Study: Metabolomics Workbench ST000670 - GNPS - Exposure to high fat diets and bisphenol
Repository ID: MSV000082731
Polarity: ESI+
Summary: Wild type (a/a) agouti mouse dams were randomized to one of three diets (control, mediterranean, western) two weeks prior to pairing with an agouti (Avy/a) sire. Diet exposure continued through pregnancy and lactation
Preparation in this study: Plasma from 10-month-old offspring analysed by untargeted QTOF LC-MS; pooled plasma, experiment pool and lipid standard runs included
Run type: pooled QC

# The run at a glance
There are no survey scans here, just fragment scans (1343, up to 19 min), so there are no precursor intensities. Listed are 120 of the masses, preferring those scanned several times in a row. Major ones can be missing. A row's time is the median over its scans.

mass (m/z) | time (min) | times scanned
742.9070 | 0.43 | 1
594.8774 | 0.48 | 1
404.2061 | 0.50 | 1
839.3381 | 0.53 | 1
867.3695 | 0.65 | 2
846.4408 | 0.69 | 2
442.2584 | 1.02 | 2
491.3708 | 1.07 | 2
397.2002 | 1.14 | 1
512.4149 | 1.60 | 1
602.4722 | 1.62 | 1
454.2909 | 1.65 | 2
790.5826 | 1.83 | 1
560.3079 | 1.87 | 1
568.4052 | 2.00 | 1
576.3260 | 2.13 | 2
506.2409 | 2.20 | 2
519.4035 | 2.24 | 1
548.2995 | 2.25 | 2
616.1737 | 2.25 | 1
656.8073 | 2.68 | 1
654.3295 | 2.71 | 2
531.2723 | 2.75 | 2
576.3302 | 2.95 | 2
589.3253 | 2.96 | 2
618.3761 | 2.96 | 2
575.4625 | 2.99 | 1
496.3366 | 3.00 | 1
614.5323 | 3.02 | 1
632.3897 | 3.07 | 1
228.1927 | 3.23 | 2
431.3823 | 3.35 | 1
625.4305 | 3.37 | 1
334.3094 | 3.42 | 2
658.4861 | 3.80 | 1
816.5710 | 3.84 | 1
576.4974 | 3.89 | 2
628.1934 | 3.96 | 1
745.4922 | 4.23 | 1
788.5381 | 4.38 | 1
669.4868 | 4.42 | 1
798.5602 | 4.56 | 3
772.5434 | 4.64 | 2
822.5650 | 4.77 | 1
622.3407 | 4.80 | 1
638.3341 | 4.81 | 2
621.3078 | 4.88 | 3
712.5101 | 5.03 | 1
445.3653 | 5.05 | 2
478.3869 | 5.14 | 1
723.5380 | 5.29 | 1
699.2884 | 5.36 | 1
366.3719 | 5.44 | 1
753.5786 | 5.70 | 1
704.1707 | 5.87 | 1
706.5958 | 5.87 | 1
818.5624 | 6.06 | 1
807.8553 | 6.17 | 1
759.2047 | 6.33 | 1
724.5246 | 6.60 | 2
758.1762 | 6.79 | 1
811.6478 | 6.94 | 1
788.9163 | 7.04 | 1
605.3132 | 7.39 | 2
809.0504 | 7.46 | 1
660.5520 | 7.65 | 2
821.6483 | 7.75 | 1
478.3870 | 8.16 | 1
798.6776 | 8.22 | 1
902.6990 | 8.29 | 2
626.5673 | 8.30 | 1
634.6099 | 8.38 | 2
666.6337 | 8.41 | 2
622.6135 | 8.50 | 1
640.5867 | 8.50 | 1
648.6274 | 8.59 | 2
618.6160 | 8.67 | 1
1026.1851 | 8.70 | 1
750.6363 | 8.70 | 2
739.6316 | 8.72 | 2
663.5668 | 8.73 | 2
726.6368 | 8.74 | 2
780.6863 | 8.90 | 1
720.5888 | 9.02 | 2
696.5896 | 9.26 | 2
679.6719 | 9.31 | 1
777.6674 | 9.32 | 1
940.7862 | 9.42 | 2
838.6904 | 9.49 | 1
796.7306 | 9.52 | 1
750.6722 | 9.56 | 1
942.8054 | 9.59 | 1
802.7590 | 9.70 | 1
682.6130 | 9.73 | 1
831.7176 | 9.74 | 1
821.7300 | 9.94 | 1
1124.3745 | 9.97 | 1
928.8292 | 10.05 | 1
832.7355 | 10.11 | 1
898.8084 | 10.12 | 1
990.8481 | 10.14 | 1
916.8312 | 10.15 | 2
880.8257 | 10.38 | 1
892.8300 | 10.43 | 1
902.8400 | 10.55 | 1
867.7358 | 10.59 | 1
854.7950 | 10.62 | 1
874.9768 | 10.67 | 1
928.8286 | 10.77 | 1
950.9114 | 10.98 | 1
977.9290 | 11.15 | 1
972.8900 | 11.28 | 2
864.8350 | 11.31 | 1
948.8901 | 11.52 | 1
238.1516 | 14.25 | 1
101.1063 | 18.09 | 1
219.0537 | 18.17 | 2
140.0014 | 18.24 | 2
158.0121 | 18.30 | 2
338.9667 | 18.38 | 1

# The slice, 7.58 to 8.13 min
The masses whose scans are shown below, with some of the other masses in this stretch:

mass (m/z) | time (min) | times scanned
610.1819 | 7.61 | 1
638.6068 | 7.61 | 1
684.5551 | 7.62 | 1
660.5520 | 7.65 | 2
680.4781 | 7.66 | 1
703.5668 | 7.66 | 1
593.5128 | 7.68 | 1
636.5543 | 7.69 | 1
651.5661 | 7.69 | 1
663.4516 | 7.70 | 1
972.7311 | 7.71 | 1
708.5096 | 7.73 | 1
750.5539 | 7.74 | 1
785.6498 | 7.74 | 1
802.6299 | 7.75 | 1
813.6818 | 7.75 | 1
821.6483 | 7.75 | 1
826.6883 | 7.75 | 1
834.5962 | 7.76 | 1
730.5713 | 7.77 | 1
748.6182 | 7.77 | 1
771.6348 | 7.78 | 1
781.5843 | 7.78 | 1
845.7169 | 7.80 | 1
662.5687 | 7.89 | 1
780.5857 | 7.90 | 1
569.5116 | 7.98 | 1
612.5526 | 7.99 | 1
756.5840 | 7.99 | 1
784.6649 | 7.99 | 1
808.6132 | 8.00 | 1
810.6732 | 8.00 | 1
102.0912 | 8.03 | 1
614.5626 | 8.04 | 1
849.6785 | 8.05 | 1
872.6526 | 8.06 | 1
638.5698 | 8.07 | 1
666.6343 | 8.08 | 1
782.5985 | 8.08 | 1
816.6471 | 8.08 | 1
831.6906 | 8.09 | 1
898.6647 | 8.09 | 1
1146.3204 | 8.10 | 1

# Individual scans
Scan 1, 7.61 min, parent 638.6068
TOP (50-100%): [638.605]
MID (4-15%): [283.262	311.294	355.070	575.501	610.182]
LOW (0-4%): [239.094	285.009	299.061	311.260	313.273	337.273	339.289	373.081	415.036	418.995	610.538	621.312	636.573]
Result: Ion formula probably C40H80NO4+.
Peak assignments: 283.262 C18H35O2+ | 311.294 C20H39O2+ | 313.273 C19H37O3+ | 337.273 C21H37O3+ | 339.289 C21H39O3+ | 638.605 C40H80NO4+ precursor

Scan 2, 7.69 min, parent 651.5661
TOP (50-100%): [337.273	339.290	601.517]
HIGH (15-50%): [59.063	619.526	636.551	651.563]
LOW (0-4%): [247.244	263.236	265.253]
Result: Formula candidates: C39H75N2O5+, score 0.50.

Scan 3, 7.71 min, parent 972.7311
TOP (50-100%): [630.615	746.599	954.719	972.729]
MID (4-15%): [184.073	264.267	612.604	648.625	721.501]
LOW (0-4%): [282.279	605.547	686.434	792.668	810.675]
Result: Tentatively the lipid Hex2Cer 42:2;O2 (C54H101NO13, [M+H]+).
Peak assignments: 264.267 C18H34N+ | 630.615 C42H80NO2+ | 648.625 C42H82NO3+ | 792.668 C48H90NO7+ | 954.719 C54H100NO12+ loss of H2O | 972.729 C54H102NO13+ precursor

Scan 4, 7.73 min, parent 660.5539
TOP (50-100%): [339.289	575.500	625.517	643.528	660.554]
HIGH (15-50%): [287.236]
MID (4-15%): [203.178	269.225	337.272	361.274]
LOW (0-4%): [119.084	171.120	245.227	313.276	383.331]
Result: diacylglycerol; DG 18:1_20:4; C41H70O5; [M+NH4]+.
Peak assignments: 269.225 C20H29+ | 287.236 C20H31O+ | 337.272 C21H37O3+ | 339.289 C21H39O3+ | 361.274 C23H37O3+ | 575.500 C37H67O4+ loss of C4H7NO | 625.517 C41H69O4+ loss of H2O + NH3 | 643.528 C41H71O5+ loss of NH3 | 660.554 C41H74NO5+ precursor

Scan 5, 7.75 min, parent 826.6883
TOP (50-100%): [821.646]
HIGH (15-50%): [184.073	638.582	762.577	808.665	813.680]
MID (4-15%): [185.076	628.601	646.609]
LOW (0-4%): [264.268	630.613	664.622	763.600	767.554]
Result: Ion formula probably C48H94N2O6P+. The selected precursor is its M+1 isotope peak.

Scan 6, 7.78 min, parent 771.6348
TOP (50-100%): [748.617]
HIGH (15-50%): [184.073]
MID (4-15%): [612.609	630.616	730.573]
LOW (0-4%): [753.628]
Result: Ion formula probably C44H88N2O6P+. Some main peaks are unassigned, so the spectrum may be mixed.

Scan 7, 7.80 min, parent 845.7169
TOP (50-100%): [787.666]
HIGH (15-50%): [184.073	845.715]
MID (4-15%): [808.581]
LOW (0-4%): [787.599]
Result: Tentatively the lipid HexCer 42:1;O3 (C48H93NO9, [M+NH4]+). A better scan would help confirm this.
Peak assignments: 787.666 C46H91O9+ loss of C2H6N2 | 845.715 C48H97N2O9+ precursor

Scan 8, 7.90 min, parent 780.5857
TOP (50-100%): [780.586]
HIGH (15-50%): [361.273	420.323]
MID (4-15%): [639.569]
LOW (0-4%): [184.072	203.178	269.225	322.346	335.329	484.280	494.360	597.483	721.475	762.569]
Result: Likely formula C45H82NO7P ([M+H]+, ion C45H83NO7P+). Class: Glycerophospholipids.
Peak assignments: 322.346 C22H44N+ | 335.329 C23H43O+ | 361.273 C23H37O3+ | 420.323 C22H47NO4P+ | 484.280 C25H43NO6P+ | 639.569 C43H75O3+ | 780.586 C45H83NO7P+ precursor

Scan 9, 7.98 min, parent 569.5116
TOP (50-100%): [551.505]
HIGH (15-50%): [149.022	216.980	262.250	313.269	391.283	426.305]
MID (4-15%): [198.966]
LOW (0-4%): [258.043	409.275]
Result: Ion formula probably C35H69O5+.

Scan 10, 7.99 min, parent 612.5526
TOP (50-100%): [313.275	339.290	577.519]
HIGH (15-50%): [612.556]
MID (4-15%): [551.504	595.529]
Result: DG 16:0_18:1, C37H70O5, [M+NH4]+; diacylglycerol by its class-specific fragments.
Peak assignments: 313.275 C19H37O3+ | 339.290 C21H39O3+ | 551.504 C35H67O4+ loss of C2H7NO | 577.519 C37H69O4+ loss of H2O + NH3 | 595.529 C37H71O5+ loss of NH3 | 612.556 C37H74NO5+ precursor

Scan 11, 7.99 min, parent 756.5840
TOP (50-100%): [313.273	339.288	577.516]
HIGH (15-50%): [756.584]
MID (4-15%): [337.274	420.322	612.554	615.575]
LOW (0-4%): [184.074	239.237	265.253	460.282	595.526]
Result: Ion formula probably C43H83NO7P+. Class: Glycerophospholipids.
Peak assignments: 313.273 C19H37O3+ | 337.274 C21H37O3+ | 339.288 C21H39O3+ | 420.322 C22H47NO4P+ | 577.516 C37H69O4+ | 756.584 C43H83NO7P+ precursor

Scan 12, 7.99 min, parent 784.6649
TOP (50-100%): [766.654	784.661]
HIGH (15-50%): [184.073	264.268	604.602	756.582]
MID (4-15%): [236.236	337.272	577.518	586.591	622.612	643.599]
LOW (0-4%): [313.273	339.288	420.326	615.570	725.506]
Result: The ion is C46H90NO8+. Class: Sphingolipids.
Peak assignments: 236.236 C16H30N+ | 264.268 C18H34N+ | 337.272 C21H37O3+ | 577.518 C37H69O4+ | 586.591 C40H76NO+ | 604.602 C40H78NO2+ | 622.612 C40H80NO3+ | 643.599 C43H79O3+ | 766.654 C46H88NO7+ loss of H2O | 784.661 C46H90NO8+ precursor

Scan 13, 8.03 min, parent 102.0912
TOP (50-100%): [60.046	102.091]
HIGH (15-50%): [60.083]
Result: Ion formula probably C5H12NO+.

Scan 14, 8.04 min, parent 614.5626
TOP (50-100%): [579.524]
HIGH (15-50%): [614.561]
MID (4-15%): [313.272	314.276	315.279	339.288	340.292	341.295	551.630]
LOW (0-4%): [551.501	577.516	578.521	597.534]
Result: Losses from the precursor: H2O + NH3 to 579.524. Formula candidates: C39H72N3O2+, score 0.23.

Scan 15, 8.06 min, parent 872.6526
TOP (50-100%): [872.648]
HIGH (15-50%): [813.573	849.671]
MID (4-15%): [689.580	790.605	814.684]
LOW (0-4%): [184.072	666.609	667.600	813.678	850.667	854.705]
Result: Ion formula probably C50H92NNaO7P+. Another ion of the same compound would help confirm this.

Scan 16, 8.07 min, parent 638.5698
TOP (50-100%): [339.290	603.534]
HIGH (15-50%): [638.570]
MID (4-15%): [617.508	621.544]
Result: The fragments point to diacylglycerol: DG 18:1_18:1, C39H72O5, [M+NH4]+. Double-bond positions are not determined.
Peak assignments: 339.290 C21H39O3+ | 603.534 C39H71O4+ loss of H2O + NH3 | 621.544 C39H73O5+ loss of NH3 | 638.570 C39H76NO5+ precursor

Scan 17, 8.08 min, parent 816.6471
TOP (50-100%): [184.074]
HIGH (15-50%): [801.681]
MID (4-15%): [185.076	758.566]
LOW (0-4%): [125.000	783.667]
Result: Lipid: PC 38:1 (C46H90NO8P, [M+H]+). Only the total of carbons and double bonds is known.
Peak assignments: 184.074 C5H15NO4P+ | 758.566 C42H81NO8P+ loss of C4H10

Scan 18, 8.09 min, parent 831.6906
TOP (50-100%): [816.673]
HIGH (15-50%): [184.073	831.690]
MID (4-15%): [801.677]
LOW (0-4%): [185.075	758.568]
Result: Ion formula probably C47H96N2O7P+.
Peak assignments: 184.073 C5H15NO4P+ | 831.690 C47H96N2O7P+ precursor

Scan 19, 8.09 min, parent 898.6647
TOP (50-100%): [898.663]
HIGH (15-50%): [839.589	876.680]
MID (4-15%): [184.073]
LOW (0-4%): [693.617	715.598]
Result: Ion formula probably C52H94NNaO7P+. Another ion of the same compound would help confirm this.

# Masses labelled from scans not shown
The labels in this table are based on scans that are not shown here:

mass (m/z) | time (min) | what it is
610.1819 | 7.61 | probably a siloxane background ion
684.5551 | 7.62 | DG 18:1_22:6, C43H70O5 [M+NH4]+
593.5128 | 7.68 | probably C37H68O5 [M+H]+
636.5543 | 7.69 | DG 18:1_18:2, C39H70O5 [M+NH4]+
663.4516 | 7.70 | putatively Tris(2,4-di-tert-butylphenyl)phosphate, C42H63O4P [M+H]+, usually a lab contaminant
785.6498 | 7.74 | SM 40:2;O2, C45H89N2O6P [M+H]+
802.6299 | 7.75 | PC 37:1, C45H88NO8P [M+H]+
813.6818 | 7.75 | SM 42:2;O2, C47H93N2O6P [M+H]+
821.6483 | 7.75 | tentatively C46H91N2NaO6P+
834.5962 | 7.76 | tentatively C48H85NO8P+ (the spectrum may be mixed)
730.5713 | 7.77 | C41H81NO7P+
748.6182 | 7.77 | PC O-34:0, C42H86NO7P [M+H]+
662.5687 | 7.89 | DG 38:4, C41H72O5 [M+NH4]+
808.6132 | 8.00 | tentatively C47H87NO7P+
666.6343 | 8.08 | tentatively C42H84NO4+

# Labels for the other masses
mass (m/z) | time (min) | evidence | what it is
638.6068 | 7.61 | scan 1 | tentatively C40H80NO4+
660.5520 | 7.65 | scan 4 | DG 18:1_20:4, C41H70O5 [M+NH4]+
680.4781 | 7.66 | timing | probably [M+NH4]+ of the molecule that gives 663.4516 (putatively Tris(2,4-di-tert-butylphenyl)phosphate), usually a lab contaminant
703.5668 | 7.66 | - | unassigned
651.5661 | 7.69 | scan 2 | unassigned
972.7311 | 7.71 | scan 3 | tentatively Hex2Cer 42:2;O2, C54H101NO13 [M+H]+
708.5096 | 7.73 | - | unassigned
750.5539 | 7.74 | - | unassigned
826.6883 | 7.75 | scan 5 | perhaps an isotope peak of C48H94N2O6P+
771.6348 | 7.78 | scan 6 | tentatively C44H88N2O6P+ (the spectrum may be mixed)
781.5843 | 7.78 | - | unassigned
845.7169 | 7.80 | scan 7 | tentatively HexCer 42:1;O3, C48H93NO9 [M+NH4]+
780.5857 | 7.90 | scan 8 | probably C45H82NO7P [M+H]+
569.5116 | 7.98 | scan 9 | tentatively C35H69O5+
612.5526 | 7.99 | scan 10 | DG 16:0_18:1, C37H70O5 [M+NH4]+
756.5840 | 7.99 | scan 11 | tentatively C43H83NO7P+
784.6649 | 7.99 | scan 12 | C46H90NO8+
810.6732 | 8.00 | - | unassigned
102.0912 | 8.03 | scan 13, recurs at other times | tentatively C5H12NO+ (perhaps background, or a peak's tail)
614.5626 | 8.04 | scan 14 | unassigned
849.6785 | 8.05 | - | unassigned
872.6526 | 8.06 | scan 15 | tentatively C50H92NNaO7P+
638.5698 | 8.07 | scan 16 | DG 18:1_18:1, C39H72O5 [M+NH4]+
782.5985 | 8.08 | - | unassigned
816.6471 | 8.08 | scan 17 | PC 38:1, C46H90NO8P [M+H]+
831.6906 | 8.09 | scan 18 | tentatively C47H96N2O7P+
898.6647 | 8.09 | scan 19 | tentatively C52H94NNaO7P+
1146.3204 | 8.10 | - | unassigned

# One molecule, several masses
- At 7.70 min, 2 masses probably come from one molecule, putatively Tris(2,4-di-tert-butylphenyl)phosphate (C42H63O4P), usually a lab contaminant: 663.4516 [M+H]+ and 680.4781 [M+NH4]+.